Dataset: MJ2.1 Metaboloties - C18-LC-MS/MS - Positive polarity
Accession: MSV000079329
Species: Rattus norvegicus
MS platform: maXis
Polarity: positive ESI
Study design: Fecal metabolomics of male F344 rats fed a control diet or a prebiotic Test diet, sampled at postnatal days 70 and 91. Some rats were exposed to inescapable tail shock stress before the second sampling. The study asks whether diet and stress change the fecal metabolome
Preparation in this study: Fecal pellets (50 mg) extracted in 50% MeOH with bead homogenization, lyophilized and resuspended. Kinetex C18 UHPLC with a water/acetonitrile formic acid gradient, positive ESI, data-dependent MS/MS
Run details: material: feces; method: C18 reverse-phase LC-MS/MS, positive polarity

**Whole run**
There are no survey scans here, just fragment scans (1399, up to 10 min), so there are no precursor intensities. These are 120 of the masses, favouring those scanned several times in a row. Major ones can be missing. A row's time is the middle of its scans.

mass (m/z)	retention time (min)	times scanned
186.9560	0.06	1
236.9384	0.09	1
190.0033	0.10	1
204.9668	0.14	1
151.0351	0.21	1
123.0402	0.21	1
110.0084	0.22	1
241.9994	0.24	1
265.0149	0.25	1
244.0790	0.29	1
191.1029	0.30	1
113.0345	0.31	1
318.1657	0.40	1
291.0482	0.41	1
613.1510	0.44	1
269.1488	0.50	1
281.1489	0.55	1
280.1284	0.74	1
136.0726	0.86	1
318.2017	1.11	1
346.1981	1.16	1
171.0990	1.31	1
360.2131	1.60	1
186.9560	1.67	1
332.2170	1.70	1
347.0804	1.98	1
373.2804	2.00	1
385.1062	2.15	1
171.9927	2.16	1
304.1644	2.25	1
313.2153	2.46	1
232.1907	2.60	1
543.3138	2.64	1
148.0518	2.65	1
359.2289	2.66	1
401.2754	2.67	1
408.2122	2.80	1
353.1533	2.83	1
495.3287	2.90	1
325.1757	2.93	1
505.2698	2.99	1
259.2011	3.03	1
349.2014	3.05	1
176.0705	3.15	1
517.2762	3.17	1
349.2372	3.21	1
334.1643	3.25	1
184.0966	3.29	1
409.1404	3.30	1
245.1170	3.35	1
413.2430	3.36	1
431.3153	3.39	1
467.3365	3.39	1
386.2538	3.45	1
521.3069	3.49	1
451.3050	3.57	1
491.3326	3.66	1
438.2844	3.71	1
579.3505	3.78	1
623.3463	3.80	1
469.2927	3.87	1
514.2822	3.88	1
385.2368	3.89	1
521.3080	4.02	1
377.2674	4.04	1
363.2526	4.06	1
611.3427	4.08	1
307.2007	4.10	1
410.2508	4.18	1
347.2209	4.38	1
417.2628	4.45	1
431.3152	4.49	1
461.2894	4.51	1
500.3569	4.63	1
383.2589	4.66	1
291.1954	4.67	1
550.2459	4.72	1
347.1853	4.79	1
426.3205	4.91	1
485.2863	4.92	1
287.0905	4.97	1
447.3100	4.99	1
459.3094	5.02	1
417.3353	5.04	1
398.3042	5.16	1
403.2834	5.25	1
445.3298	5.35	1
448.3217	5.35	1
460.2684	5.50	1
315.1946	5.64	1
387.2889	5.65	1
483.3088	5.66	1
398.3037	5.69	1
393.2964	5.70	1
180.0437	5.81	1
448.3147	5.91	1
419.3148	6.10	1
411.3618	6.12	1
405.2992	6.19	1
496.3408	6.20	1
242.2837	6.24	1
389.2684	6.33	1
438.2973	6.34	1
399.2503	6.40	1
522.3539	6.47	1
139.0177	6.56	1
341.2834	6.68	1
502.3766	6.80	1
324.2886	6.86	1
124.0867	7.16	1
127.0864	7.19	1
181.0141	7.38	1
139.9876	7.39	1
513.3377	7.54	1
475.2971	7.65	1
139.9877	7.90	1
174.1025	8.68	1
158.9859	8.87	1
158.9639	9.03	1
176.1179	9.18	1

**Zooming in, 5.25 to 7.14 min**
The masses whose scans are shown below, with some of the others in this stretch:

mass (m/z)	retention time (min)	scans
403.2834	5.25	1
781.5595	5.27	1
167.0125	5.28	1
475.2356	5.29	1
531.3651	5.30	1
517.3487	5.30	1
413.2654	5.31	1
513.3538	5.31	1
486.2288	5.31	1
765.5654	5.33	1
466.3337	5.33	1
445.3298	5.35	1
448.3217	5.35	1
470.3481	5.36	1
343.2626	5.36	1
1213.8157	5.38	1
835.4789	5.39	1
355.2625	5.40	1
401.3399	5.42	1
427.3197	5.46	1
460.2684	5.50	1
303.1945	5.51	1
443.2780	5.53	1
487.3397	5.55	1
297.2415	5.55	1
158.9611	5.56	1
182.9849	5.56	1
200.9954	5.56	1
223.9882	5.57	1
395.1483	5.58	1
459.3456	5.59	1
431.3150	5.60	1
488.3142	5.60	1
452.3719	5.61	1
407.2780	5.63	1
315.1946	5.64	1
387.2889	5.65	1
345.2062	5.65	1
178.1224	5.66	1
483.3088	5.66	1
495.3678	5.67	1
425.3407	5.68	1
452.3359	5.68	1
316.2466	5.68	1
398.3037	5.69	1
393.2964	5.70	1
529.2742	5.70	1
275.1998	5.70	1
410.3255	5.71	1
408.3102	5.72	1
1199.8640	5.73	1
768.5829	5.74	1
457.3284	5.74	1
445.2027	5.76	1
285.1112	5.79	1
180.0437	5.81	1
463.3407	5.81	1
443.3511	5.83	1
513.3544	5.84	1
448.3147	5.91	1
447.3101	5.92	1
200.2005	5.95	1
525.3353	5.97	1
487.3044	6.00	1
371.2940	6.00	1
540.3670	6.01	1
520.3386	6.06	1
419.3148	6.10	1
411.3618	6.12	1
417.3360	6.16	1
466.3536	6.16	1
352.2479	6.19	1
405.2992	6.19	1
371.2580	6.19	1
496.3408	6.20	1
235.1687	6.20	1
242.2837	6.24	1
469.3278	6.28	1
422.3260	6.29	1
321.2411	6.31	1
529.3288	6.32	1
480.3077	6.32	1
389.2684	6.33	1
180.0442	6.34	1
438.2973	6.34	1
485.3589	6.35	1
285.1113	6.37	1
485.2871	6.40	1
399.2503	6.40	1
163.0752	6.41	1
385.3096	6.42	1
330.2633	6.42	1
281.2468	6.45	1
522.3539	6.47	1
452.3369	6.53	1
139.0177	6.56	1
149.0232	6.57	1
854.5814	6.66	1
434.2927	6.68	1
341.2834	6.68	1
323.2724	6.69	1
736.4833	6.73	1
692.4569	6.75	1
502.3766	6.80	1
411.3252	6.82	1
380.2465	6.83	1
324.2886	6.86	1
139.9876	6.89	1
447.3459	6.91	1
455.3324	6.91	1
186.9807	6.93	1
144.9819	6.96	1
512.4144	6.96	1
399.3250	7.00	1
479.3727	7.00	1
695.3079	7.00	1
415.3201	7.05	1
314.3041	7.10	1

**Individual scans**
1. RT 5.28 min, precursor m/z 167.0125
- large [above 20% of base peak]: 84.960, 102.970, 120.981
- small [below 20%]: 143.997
Reads as inorganic or metal-containing ion.

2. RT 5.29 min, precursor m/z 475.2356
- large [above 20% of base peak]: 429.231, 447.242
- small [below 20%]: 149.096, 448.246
Ranked ion formulas (unconfirmed): C23H39O8S+ 0.17. Losses from the precursor: CO to 447.242, CH2O2 to 429.231.

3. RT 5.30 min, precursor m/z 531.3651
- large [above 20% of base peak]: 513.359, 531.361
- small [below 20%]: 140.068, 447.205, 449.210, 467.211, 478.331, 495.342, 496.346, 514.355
Unknown.

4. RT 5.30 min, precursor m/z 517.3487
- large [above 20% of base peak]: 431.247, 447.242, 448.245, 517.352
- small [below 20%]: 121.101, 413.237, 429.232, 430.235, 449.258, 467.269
Composition C29H50NaO6+; not identified further. Another ion of the same compound would help confirm this.

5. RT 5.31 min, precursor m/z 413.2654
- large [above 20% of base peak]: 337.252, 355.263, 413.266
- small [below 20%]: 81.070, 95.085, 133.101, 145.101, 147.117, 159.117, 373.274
C24H38NaO4+; most likely C24H38O4 as [M+Na]+. No structure assigned. Likely class: Steroids and steroid derivatives.
Peaks: 81.070 = C6H9+; 95.085 = C7H11+; 133.101 = C10H13+; 145.101 = C11H13+; 147.117 = C11H15+; 159.117 = C12H15+; 337.252 = C24H33O+; 355.263 = C24H35O2+; 373.274 = C24H37O3+ loss of HNaO; 413.266 = C24H38NaO4+ precursor
Structure candidates for C24H38O4 [M+Na]+, most likely first: Apocholic acid, CC(CCC(=O)O)C1CCC2=C3CCC4CC(O)CCC4(C)C3CC(O)C21C: 0.21; 3a,7k-chenodeoxy-cholic-acid, CC(CCC(=O)O)C1CCC2C3C(=O)CC4CC(O)CCC4(C)C3CCC12C: 0.19; 6beta-Hydroxy-3-oxo-5beta-cholan-24-oic Acid, CC(CCC(=O)O)C1CCC2C3CC(O)C4CC(=O)CCC4(C)C3CCC12C: 0.06; 3beta-Hydroxy-11-oxo-5beta-cholan-24-oic Acid, CC(CCC(=O)O)C1CCC2C3CCC4CC(O)CCC4(C)C3C(=O)CC12C: 0.06; none of these: 0.48

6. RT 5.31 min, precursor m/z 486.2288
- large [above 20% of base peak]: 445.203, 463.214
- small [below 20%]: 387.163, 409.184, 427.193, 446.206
Unassigned.

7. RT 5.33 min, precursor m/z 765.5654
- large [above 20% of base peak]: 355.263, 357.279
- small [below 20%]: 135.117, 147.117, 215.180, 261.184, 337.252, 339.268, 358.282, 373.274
Tentatively CC(CCC(=O)OC1CCC2(C)C(C1)CC(O)C1C2CCC2(C)C(C(C)CCC(=O)O)CCC12)C1CCC2C3C(=O)CC4CC(O)CCC4(C)C3CCC12C or a related isomer (C48H76O7, [M+H]+). Likely class: Steroids and steroid derivatives. A better scan would help confirm this.
Peaks: 135.117 = C10H15+; 147.117 = C11H15+; 215.180 = C16H23+; 261.184 = C17H25O2+; 337.252 = C24H33O+; 339.268 = C24H35O+; 355.263 = C24H35O2+; 357.279 = C24H37O2+; 373.274 = C24H37O3+
Structure candidates, most likely first: CC(CCC(=O)OC1CCC2(C)C(C1)CC(O)C1C2CCC2(C)C(C(C)CCC(=O)O)CCC12)C1CCC2C3C(=O)CC4CC(O)CCC4(C)C3CCC12C as [M+H]+: 0.22; CC(CCC(=O)O)C1CCC2C3C(O)CC4CC(OC(=O)CCC(C)C5CCC6C7C(O)CC8CC(O)CCC8(C)C7CC(O)C56C)CCC4(C)C3CCC12C as [M+H-H2O]+: 0.07; CC(CCC(=O)OC1CCC2(C)C(CCC3C2CC(O)C2(C)C(C(C)CCC(=O)O)CCC32)C1)C1CCC2C3CCC4CC(O)CCC4(C)C3CC(=O)C12C as [M+H]+: 0.04; none of these: 0.67

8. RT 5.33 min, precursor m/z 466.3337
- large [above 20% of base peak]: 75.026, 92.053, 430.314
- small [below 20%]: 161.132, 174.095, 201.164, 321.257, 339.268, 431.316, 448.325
Tentatively CSCCNC(=O)CCC(C)C1CCC2C3CCC4CC(O)CCC4(C)C3CC(O)C12C or a related isomer (C27H47NO3S, [M+H]+). Likely class: Steroids and steroid derivatives.
Peaks: 75.026 = C3H7S+; 92.053 = C3H10NS+; 161.132 = C12H17+; 174.095 = C8H16NOS+; 201.164 = C15H21+; 321.257 = C24H33+; 339.268 = C24H35O+; 430.314 = C27H44NOS+ loss of 2 H2O; 448.325 = C27H46NO2S+ loss of H2O
Structure candidates for C27H47NO3S [M+H]+, most likely first: CSCCNC(=O)CCC(C)C1CCC2C3CCC4CC(O)CCC4(C)C3CC(O)C12C: 0.27; CSCCNC(=O)CCC(C)C1CCC2C3C(O)CC4CC(O)CCC4(C)C3CCC12C: 0.19; none of these: 0.54

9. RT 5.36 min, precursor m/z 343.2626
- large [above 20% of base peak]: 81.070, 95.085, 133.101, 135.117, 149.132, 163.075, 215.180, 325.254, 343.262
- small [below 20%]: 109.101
Composition C23H35O2+; not identified further. Likely class: Steroids and steroid derivatives.
Peaks: 81.070 = C6H9+; 95.085 = C7H11+; 109.101 = C8H13+; 133.101 = C10H13+; 135.117 = C10H15+; 149.132 = C11H17+; 163.075 = C10H11O2+; 215.180 = C16H23+; 325.254 = C23H33O+ loss of H2O; 343.262 = C23H35O2+ precursor

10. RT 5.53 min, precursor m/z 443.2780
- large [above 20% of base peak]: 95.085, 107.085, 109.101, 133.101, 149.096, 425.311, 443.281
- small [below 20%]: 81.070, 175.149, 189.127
Composition C27H39O5+; not identified further.
Peaks: 81.070 = C6H9+; 95.085 = C7H11+; 107.085 = C8H11+; 109.101 = C8H13+; 133.101 = C10H13+; 149.096 = C10H13O+; 175.149 = C13H19+; 189.127 = C13H17O+; 443.281 = C27H39O5+ precursor
Structure candidates for C27H38O5 [M+H]+, most likely first: CCC(=O)OC1CCC2(C)C(CCC3C2CCC2(C)C(c4ccc(=O)oc4)CCC32O)C1: 0.10; none of these: 0.90

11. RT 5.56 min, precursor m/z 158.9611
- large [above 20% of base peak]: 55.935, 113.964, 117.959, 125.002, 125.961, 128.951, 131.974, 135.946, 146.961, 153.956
Reads as inorganic or metal-containing ion.

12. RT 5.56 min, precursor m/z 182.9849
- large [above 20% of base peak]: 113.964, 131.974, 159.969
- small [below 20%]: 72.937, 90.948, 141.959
Reads as inorganic or metal-containing ion.

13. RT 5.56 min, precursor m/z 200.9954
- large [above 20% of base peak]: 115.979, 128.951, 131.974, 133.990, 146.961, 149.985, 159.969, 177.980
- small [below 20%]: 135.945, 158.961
Reads as inorganic or metal-containing ion.

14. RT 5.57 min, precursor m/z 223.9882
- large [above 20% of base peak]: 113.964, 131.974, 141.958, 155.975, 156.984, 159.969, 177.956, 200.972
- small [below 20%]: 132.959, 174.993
Reads as inorganic or metal-containing ion.

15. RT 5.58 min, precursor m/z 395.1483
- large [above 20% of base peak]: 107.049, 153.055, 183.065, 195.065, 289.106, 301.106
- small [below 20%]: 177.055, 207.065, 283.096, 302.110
[M+H]+ of C23H22O6; best candidate, uncertain: COc1cc(O)c(Cc2ccccc2O)c(O)c1C(=O)CCc1ccc(O)cc1. Likely class: Diarylheptanoids.
Peaks: 107.049 = C7H7O+; 153.055 = C8H9O3+; 177.055 = C10H9O3+; 183.065 = C9H11O4+; 195.065 = C10H11O4+; 207.065 = C11H11O4+; 283.096 = C17H15O4+; 289.106 = C16H17O5+; 301.106 = C17H17O5+ loss of C6H6O
Structure candidates for C23H22O6 [M+H]+, most likely first: COc1cc(O)c(Cc2ccccc2O)c(O)c1C(=O)CCc1ccc(O)cc1: 0.59; none of these: 0.41

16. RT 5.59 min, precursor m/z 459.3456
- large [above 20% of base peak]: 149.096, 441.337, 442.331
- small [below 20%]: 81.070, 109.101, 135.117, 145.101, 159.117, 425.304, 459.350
Best ion formula, uncertain: C29H47O4+. Some main peaks are unassigned, so the spectrum may be mixed.

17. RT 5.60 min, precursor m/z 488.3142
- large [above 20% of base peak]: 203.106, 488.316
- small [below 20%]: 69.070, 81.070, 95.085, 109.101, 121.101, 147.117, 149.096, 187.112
Best ion formula, uncertain: C32H42NO3+. A better scan would help confirm this.
Peaks: 69.070 = C5H9+; 81.070 = C6H9+; 95.085 = C7H11+; 109.101 = C8H13+; 121.101 = C9H13+; 147.117 = C11H15+; 149.096 = C10H13O+; 187.112 = C13H15O+; 203.106 = C13H15O2+; 488.316 = C32H42NO3+ precursor

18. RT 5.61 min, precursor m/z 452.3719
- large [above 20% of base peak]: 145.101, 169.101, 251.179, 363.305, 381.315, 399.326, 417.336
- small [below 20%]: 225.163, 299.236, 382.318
C27H50NO4+; most likely C27H46O4 as [M+NH4]+. No structure assigned.
Peaks: 145.101 = C11H13+; 169.101 = C13H13+; 225.163 = C17H21+; 363.305 = C27H39+; 381.315 = C27H41O+; 399.326 = C27H43O2+ loss of 2 H2O + NH3; 417.336 = C27H45O3+ loss of H2O + NH3
Structure candidates for C27H46O4 [M+NH4]+, most likely first: CC(CO)CCCC(C)C1CCC2C3C(O)C=C4CC(O)CCC4(C)C3CC(O)C12C: 0.08; 5-Cholestene-3beta,7alpha,12alpha,25-tetrol, CC(CCCC(C)(C)O)C1CCC2C3C(O)C=C4CC(O)CCC4(C)C3CC(O)C12C: 0.05; none of these: 0.87

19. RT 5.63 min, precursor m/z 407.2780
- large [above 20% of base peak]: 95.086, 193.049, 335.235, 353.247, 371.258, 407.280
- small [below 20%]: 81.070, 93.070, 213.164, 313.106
C24H39O5+; most likely C24H38O5 as [M+H]+. No structure assigned. Likely class: Steroids and steroid derivatives.
Peaks: 81.070 = C6H9+; 93.070 = C7H9+; 95.086 = C7H11+; 193.049 = C10H9O4+; 213.164 = C16H21+; 335.235 = C24H31O+; 353.247 = C24H33O2+ loss of 3 H2O; 371.258 = C24H35O3+ loss of 2 H2O; 407.280 = C24H39O5+ precursor

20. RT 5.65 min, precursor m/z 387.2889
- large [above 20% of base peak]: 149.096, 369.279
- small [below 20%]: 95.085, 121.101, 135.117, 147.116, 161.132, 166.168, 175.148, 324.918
Composition C25H39O3+; not identified further.
Peaks: 95.085 = C7H11+; 121.101 = C9H13+; 135.117 = C10H15+; 147.116 = C11H15+; 149.096 = C10H13O+; 161.132 = C12H17+; 175.148 = C13H19+; 369.279 = C25H37O2+ loss of H2O

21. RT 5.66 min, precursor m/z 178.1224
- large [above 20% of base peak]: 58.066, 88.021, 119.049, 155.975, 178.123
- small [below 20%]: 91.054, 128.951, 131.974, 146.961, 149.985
Composition C11H16NO+; not identified further.

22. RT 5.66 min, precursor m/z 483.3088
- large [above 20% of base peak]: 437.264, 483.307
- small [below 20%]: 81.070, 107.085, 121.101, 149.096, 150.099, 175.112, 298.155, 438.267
Best ion formula, uncertain: C28H44NaO5+. Another ion of the same compound would help confirm this.
Peaks: 81.070 = C6H9+; 107.085 = C8H11+; 121.101 = C9H13+; 149.096 = C10H13O+; 175.112 = C12H15O+; 437.264 = C26H38NaO4+ loss of C2H6O; 483.307 = C28H44NaO5+ precursor

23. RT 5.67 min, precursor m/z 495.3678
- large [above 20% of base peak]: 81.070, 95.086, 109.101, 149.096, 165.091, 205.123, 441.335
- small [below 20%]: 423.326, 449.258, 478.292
C29H51O6+; most likely C29H50O6 as [M+H]+. No structure assigned. Likely class: Prenol lipids.
Peaks: 81.070 = C6H9+; 95.086 = C7H11+; 109.101 = C8H13+; 149.096 = C10H13O+; 165.091 = C10H13O2+; 205.123 = C13H17O2+; 423.326 = C29H43O2+; 441.335 = C29H45O3+ loss of 3 H2O

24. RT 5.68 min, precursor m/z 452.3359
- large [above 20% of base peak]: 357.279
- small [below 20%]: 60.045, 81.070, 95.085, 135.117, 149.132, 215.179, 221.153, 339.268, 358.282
C26H46NO5+; most likely C26H42O5 as [M+NH4]+. No structure assigned. Likely class: Steroids and steroid derivatives.
Peaks: 81.070 = C6H9+; 95.085 = C7H11+; 135.117 = C10H15+; 149.132 = C11H17+; 215.179 = C16H23+; 221.153 = C14H21O2+; 339.268 = C24H35O+; 357.279 = C24H37O2+
Structure candidates for C26H42O5 [M+NH4]+, most likely first: CC(=O)OC1CC2CC(O)CCC2(C)C2CCC3(C)C(C(C)CCC(=O)O)CCC3C12: 0.11; CC(=O)OC1CCC2(C)C(CCC3C2CC(O)C2(C)C(C(C)CCC(=O)O)CCC32)C1: 0.10; CC(=O)OC1CCC2(C)C(C1)CC(O)C1C2CCC2(C)C(C(C)CCC(=O)O)CCC12: 0.09; CC(=O)OC1CC2C(CCC3CC(O)CCC32C)C2CCC(C(C)CCC(=O)O)C12C: 0.05; none of these: 0.65

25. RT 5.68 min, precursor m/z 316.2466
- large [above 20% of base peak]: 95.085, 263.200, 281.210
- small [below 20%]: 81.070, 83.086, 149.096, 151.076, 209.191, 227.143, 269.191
Best ion formula, uncertain: C17H34NO4+.
Peaks: 81.070 = C6H9+; 83.086 = C6H11+; 95.085 = C7H11+; 149.096 = C10H13O+; 151.076 = C9H11O2+; 209.191 = C14H25O+; 263.200 = C17H27O2+ loss of 2 H2O + NH3; 281.210 = C17H29O3+ loss of H2O + NH3

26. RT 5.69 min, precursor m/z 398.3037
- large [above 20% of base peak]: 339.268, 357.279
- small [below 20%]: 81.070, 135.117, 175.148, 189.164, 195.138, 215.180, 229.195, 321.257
Best ion formula, uncertain: C26H40NO2+.
Peaks: 81.070 = C6H9+; 135.117 = C10H15+; 175.148 = C13H19+; 189.164 = C14H21+; 195.138 = C12H19O2+; 215.180 = C16H23+; 229.195 = C17H25+; 321.257 = C24H33+ loss of C2H7NO2; 339.268 = C24H35O+ loss of C2H5NO; 357.279 = C24H37O2+ loss of C2H3N
Structure candidates for C26H43NO4 [M+H-2H2O]+, most likely first: CC(=O)NC1CC2CC(O)CCC2(C)C2CCC3(C)C(C(C)CCC(=O)O)CCC3C12: 0.10; CC(=O)NC1CCC2(C)C(C1)CC(O)C1C2CCC2(C)C(C(C)CCC(=O)O)CCC12 (in silico): 0.07; none of these: 0.83

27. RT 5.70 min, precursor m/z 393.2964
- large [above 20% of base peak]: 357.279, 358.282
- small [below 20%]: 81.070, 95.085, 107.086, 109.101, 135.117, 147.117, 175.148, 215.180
C24H41O4+; most likely C24H40O4 as [M+H]+. No structure assigned. Likely class: Steroids and steroid derivatives.
Peaks: 81.070 = C6H9+; 95.085 = C7H11+; 107.086 = C8H11+; 109.101 = C8H13+; 135.117 = C10H15+; 147.117 = C11H15+; 175.148 = C13H19+; 215.180 = C16H23+; 357.279 = C24H37O2+ loss of 2 H2O
Structure candidates, most likely first: Hyodeoxycholic acid, CC(CCC(=O)O)C1CCC2C3CC(O)C4CC(O)CCC4(C)C3CCC12C as [M+H]+: 0.07; 1beta,3alpha-Dihydroxy-5beta-cholan-24-oic Acid, CC(CCC(=O)O)C1CCC2C3CCC4CC(O)CC(O)C4(C)C3CCC12C as [M+H]+: 0.06; Deoxycholic acid, CC(CCC(=O)O)C1CCC2C3CCC4CC(O)CCC4(C)C3CC(O)C12C as [M+H]+: 0.06; CC(CCC(=O)O)C1CCC(C)C2C(O)CC3CC(O)CCC3(C)C2CC(O)C1 as [M+H-H2O]+: 0.06; CC(CCC(=O)O)C1CCC2C3CCC4CC(O)CCC4(C)C3C(O)CC12C as [M+H]+: 0.05; none of these: 0.70

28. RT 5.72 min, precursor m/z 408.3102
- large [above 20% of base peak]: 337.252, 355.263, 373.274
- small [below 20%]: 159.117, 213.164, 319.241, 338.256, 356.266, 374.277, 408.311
Tentatively 7alpha-hydroxy-3-oxo-5beta-cholan-24-oate, CC(CCC(=O)O)C1CCC2C3C(O)CC4CC(=O)CCC4(C)C3CCC12C or a related isomer (C24H38O4, [M+NH4]+). Likely class: Steroids and steroid derivatives.
Peaks: 159.117 = C12H15+; 213.164 = C16H21+; 319.241 = C24H31+; 337.252 = C24H33O+; 355.263 = C24H35O2+ loss of 2 H2O + NH3; 373.274 = C24H37O3+ loss of H2O + NH3; 408.311 = C24H42NO4+ precursor

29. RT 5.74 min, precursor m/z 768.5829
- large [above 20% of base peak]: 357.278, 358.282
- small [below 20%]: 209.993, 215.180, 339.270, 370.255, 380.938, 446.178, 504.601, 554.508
Tentatively CC(CCC(=O)O)C1CCC2C3C(O)CC4CC(OC(=O)CCC(C)C5CCC6C7CCC8CC(O)CCC8(C)C7CC(O)C56C)CCC4(C)C3CCC12C or a related isomer (C48H78O7, [M+H]+). What was isolated is the M+1 isotope of that ion.

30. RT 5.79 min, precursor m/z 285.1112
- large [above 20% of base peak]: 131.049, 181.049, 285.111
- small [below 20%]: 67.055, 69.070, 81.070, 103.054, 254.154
C17H17O4+; most likely C17H16O4 as [M+H]+. No structure assigned. Likely class: Flavonoids.
Peaks: 67.055 = C5H7+; 69.070 = C5H9+; 81.070 = C6H9+; 103.054 = C8H7+; 131.049 = C9H7O+; 181.049 = C9H9O4+; 285.111 = C17H17O4+ precursor

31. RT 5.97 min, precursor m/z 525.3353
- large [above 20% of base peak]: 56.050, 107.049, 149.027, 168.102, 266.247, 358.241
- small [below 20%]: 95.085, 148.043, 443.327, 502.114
Ranked ion formulas (unconfirmed): C28H49N2O5S+ 0.46. Fragments with one fitting formula: 107.049 C7H7O+, 95.085 C7H11+, 56.050 C3H6N+.

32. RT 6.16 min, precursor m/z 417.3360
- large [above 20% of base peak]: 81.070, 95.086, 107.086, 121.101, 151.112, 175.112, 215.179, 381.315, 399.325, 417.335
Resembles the [M+H-H2O]+ spectrum of cholestan-6-oxo-3,5-diol (LMST01010126) (CC(C)CCCC(C)C1CCC2C3CC(=O)C4(O)CC(O)CCC4(C)C3CCC12C, m/z 401.3414); the precursor differs by +O. (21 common, 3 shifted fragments) Ion formula C27H45O3+. The scaffold is a hypothesis.
Peaks: 81.070 = C6H9+; 95.086 = C7H11+; 107.086 = C8H11+; 121.101 = C9H13+; 151.112 = C10H15O+; 175.112 = C12H15O+; 381.315 = C27H41O+ loss of 2 H2O; 399.325 = C27H43O2+ loss of H2O; 417.335 = C27H45O3+ precursor

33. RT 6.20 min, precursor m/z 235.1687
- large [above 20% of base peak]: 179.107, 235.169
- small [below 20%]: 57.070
C15H23O2+; most likely C15H22O2 as [M+H]+. No structure assigned.
Peaks: 57.070 = C4H9+; 179.107 = C11H15O2+ loss of C4H8; 235.169 = C15H23O2+ precursor
Structure candidates for C15H22O2 [M+H]+, most likely first: 3,5-Ditert-butyl-4-hydroxybenzaldehyde, CC(C)(C)c1cc(C=O)cc(C(C)(C)C)c1O: 0.38; 3,5-Di-tert-butylsalicylaldehyde, CC(C)(C)c1cc(C=O)c(O)c(C(C)(C)C)c1: 0.06; butan-2-yl 4-tert-butylbenzoate, CCC(C)OC(=O)c1ccc(C(C)(C)C)cc1: 0.05; none of these: 0.51

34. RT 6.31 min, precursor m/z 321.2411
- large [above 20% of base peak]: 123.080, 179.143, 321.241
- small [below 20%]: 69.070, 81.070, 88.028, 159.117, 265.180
Composition C20H33O3+; not identified further.
Peaks: 69.070 = C5H9+; 81.070 = C6H9+; 123.080 = C8H11O+; 159.117 = C12H15+; 179.143 = C12H19O+; 265.180 = C16H25O3+ loss of C4H8; 321.241 = C20H33O3+ precursor

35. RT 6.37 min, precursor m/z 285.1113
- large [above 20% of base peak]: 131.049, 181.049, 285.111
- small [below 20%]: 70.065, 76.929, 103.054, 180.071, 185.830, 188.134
C17H17O4+; most likely C17H16O4 as [M+H]+. No structure assigned. Likely class: Flavonoids.
Peaks: 103.054 = C8H7+; 131.049 = C9H7O+; 181.049 = C9H9O4+; 285.111 = C17H17O4+ precursor

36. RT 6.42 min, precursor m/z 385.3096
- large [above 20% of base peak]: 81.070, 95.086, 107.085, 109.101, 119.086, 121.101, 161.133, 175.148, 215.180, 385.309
Composition C26H41O2+; not identified further. Likely class: Steroids and steroid derivatives.
Peaks: 81.070 = C6H9+; 95.086 = C7H11+; 107.085 = C8H11+; 109.101 = C8H13+; 119.086 = C9H11+; 121.101 = C9H13+; 161.133 = C12H17+; 175.148 = C13H19+; 215.180 = C16H23+; 385.309 = C26H41O2+ precursor

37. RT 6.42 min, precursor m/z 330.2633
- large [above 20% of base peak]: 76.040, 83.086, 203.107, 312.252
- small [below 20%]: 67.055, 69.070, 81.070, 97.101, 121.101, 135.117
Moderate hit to 3-hydroxyhexadecanoyl glycine, CCCCCCCCCCCCCC(O)CC(=O)NCC(=O)O; C18H35NO4 as [M+H]+. The formula is firmer than the structure. Chain isomers are possible. (Organic acids and derivatives > Carboxylic acids and derivatives).
Peaks: 67.055 = C5H7+; 69.070 = C5H9+; 76.040 = C2H6NO2+; 81.070 = C6H9+; 83.086 = C6H11+; 97.101 = C7H13+; 121.101 = C9H13+; 135.117 = C10H15+; 312.252 = C18H34NO3+ loss of H2O

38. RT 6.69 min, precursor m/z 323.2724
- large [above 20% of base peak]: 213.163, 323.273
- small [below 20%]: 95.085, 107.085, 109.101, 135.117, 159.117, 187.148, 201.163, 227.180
Composition C24H35+; not identified further.
Peaks: 95.085 = C7H11+; 107.085 = C8H11+; 109.101 = C8H13+; 135.117 = C10H15+; 159.117 = C12H15+; 187.148 = C14H19+; 201.163 = C15H21+; 213.163 = C16H21+; 227.180 = C17H23+ loss of C7H12; 323.273 = C24H35+ precursor

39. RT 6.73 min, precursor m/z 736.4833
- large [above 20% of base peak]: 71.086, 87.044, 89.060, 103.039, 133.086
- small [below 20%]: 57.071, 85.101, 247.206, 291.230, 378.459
C37H70NO13+; most likely C37H66O13 as [M+NH4]+. No structure assigned. Likely class: Phenol ethers.
Peaks: 57.071 = C4H9+; 71.086 = C5H11+; 85.101 = C6H13+; 87.044 = C4H7O2+; 89.060 = C4H9O2+; 103.039 = C4H7O3+; 133.086 = C6H13O3+; 247.206 = C17H27O+
Structure candidates for C37H66O13 [M+NH4]+, most likely first: CCCCCCCCCc1ccc(OCCOCCOCCOCCOCCOCCOCCOCCOCCOCCOCC(=O)O)cc1: 0.45; CCC(C)CCC(CC)c1ccc(OCCOCCOCCOCCOCCOCCOCCOCCOCCOCCOCC(=O)O)cc1: 0.07; none of these: 0.48

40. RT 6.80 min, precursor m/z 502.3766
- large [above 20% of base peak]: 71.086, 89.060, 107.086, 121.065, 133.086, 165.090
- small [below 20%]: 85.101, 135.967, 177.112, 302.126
Tentatively CCCCCCCCCc1ccc(OCCOCCOCCOCCOCCOCCO)cc1 or a related isomer (C27H48O7, [M+NH4]+).
Peaks: 71.086 = C5H11+; 85.101 = C6H13+; 107.086 = C8H11+; 121.065 = C8H9O+; 165.090 = C10H13O2+
Structure candidates for C27H48O7 [M+NH4]+, most likely first: CCCCCCCCCc1ccc(OCCOCCOCCOCCOCCOCCO)cc1: 0.41; CCCCCCC(C)(C)c1ccc(OCCOCCOCCOCCOCCOCCO)cc1: 0.15; CCCCCCCCCc1ccccc1OCCOCCOCCOCCOCCOCCO: 0.05; none of these: 0.39

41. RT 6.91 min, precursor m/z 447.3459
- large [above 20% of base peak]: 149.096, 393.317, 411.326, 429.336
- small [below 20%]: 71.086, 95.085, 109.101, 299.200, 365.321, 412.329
Level 3: related to the [M+H]+ ion of cholestan-6-oxo-3,5-diol (LMST01010126), CC(C)CCCC(C)C1CCC2C3CC(=O)C4(O)CC(O)CCC4(C)C3CCC12C, with +CO (+27.9949 Da). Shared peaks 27, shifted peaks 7. Ion C28H47O4+, neutral C28H46O4. The link is tentative.
Peaks: 71.086 = C5H11+; 95.085 = C7H11+; 109.101 = C8H13+; 149.096 = C10H13O+; 365.321 = C27H41+; 411.326 = C28H43O2+ loss of 2 H2O; 429.336 = C28H45O3+ loss of H2O

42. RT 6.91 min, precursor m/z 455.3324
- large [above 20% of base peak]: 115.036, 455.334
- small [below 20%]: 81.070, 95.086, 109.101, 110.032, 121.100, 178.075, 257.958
C24H48NaO6+; most likely C24H48O6 as [M+Na]+. No structure assigned.
Peaks: 81.070 = C6H9+; 95.086 = C7H11+; 109.101 = C8H13+; 115.036 = C3H8NaO3+; 121.100 = C9H13+; 455.334 = C24H48NaO6+ precursor

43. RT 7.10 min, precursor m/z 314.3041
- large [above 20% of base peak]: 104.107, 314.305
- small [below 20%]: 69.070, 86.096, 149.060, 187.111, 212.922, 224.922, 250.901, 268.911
C19H40NO2+; most likely C19H39NO2 as [M+H]+. No structure assigned.
Peaks: 69.070 = C5H9+; 86.096 = C5H12N+; 104.107 = C5H14NO+; 314.305 = C19H40NO2+ precursor
Structure candidates for C19H39NO2 [M+H]+, most likely first: N-[(2R)-1-hydroxy-3-methylbutan-2-yl]tetradecanamide, CCCCCCCCCCCCCC(=O)NC(CO)C(C)C: 0.16; none of these: 0.84

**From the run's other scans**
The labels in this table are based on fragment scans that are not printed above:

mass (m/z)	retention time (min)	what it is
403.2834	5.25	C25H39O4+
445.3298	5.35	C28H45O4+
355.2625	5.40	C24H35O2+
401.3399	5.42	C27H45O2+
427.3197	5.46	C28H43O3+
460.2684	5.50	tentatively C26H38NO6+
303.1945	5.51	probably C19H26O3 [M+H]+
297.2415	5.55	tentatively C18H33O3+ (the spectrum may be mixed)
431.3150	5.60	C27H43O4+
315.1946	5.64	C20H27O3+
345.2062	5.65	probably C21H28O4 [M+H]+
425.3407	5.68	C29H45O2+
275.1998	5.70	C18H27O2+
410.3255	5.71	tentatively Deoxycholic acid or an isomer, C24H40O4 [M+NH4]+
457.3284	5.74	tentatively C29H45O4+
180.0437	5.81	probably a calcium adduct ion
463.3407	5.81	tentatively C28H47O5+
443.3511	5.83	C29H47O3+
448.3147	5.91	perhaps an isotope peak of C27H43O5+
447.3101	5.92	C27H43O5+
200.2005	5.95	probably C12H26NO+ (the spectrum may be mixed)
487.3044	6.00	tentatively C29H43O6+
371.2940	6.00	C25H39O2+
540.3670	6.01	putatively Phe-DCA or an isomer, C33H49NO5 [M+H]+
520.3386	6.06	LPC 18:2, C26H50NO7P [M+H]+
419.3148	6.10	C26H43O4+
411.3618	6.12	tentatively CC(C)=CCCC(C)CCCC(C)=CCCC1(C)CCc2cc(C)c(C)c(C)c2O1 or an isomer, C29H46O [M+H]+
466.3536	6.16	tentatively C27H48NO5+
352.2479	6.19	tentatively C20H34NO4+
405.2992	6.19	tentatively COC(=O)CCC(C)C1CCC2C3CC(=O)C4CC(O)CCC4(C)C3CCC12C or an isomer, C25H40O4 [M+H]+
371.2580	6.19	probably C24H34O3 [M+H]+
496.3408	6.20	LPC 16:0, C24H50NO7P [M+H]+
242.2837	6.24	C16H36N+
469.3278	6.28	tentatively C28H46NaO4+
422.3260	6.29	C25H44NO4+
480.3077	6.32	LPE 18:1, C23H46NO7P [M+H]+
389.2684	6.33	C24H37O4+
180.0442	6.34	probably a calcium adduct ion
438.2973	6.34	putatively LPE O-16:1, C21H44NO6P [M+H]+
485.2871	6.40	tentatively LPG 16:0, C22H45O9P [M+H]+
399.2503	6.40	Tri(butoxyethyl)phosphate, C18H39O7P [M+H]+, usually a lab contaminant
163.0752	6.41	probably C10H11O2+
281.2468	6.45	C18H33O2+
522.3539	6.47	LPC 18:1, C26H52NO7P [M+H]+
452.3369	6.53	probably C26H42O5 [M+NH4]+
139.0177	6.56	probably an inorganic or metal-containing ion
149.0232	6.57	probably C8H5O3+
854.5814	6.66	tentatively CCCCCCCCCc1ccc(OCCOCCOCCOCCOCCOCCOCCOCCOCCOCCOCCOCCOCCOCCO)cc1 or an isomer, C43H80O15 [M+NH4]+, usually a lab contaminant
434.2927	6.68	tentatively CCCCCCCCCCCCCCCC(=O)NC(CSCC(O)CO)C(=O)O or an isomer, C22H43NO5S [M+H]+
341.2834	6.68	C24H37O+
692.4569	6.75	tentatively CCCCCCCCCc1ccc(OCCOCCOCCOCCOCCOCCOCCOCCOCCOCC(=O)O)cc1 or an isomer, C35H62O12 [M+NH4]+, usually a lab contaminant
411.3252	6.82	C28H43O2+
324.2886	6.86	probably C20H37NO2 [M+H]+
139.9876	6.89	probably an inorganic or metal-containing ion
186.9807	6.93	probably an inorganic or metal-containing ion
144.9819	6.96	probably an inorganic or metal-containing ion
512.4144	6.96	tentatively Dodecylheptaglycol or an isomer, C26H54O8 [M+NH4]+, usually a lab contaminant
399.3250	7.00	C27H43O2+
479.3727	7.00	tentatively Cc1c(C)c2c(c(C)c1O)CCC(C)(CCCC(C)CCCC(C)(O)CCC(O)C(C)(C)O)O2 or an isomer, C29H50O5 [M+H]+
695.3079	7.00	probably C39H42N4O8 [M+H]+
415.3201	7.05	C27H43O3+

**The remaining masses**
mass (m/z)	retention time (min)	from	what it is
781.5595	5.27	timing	probably [2M+H]+ of the molecule that gives 413.2654 (C24H38O4)
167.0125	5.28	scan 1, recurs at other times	probably an inorganic or metal-containing ion (perhaps background, or a peak's tail)
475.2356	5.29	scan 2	unlabelled
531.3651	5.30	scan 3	unlabelled
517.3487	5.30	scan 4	probably C29H50NaO6+
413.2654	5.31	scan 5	probably C24H38O4 [M+Na]+
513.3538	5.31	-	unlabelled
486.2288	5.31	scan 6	unlabelled
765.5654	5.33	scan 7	tentatively CC(CCC(=O)OC1CCC2(C)C(C1)CC(O)C1C2CCC2(C)C(C(C)CCC(=O)O)CCC12)C1CCC2C3C(=O)CC4CC(O)CCC4(C)C3CCC12C or an isomer, C48H76O7 [M+H]+
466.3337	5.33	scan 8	tentatively CSCCNC(=O)CCC(C)C1CCC2C3CCC4CC(O)CCC4(C)C3CC(O)C12C or an isomer, C27H47NO3S [M+H]+
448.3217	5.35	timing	probably [M+H-H2O]+ of the molecule that gives 466.3337 (C27H47NO3S)
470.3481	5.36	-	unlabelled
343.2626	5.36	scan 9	C23H35O2+
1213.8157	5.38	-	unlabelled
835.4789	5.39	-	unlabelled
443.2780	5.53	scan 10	C27H39O5+
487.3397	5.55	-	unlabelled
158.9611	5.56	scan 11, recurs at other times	probably an inorganic or metal-containing ion (perhaps background, or a peak's tail)
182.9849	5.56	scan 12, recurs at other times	probably an inorganic or metal-containing ion (perhaps background, or a peak's tail)
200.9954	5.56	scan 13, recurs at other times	probably an inorganic or metal-containing ion (perhaps background, or a peak's tail)
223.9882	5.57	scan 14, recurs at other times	probably an inorganic or metal-containing ion (perhaps background, or a peak's tail)
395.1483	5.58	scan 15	tentatively COc1cc(O)c(Cc2ccccc2O)c(O)c1C(=O)CCc1ccc(O)cc1, C23H22O6 [M+H]+
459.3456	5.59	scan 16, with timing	probably [M+H-2H2O]+ of the molecule that gives 495.3678 (C29H50O6)
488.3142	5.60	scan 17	tentatively C32H42NO3+
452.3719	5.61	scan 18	probably C27H46O4 [M+NH4]+
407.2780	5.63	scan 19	probably C24H38O5 [M+H]+
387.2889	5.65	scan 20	C25H39O3+
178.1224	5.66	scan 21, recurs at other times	probably C11H16NO+ (perhaps background, or a peak's tail)
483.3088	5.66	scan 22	tentatively C28H44NaO5+
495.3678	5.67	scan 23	probably C29H50O6 [M+H]+
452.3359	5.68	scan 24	probably C26H42O5 [M+NH4]+
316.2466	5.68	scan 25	tentatively C17H34NO4+
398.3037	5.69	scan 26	tentatively C26H40NO2+
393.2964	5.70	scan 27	probably C24H40O4 [M+H]+
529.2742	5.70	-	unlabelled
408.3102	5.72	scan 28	tentatively 7alpha-hydroxy-3-oxo-5beta-cholan-24-oate or an isomer, C24H38O4 [M+NH4]+
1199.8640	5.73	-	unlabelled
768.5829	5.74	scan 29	perhaps an isotope peak of C48H79O7+
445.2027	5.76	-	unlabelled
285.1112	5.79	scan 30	probably C17H16O4 [M+H]+
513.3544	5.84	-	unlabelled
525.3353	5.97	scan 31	unlabelled
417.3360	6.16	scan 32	C27H45O3+
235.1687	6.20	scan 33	probably C15H22O2 [M+H]+
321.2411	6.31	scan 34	C20H33O3+
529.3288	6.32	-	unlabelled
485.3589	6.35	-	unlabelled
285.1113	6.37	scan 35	probably C17H16O4 [M+H]+
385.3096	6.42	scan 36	C26H41O2+
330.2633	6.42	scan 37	tentatively 3-hydroxyhexadecanoyl glycine or an isomer, C18H35NO4 [M+H]+
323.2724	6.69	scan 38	C24H35+
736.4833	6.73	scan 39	probably C37H66O13 [M+NH4]+
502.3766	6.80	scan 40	tentatively CCCCCCCCCc1ccc(OCCOCCOCCOCCOCCOCCO)cc1 or an isomer, C27H48O7 [M+NH4]+, usually a lab contaminant
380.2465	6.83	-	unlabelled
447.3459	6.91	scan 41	probably C28H46O4 [M+H]+
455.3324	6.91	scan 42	probably C24H48O6 [M+Na]+
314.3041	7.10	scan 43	probably C19H39NO2 [M+H]+

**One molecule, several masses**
- At 5.31 min, 2 masses probably come from one molecule, C24H38O4: 413.2654 [M+Na]+ and 781.5595 [2M+H]+.
- At 5.33 min, 2 masses probably come from one molecule, tentatively CSCCNC(=O)CCC(C)C1CCC2C3CCC4CC(O)CCC4(C)C3CC(O)C12C or an isomer (C27H47NO3S): 466.3337 [M+H]+ and 448.3217 [M+H-H2O]+.
- At 5.67 min, 2 masses probably come from one molecule, C29H50O6: 495.3678 [M+H]+ and 459.3456 [M+H-2H2O]+.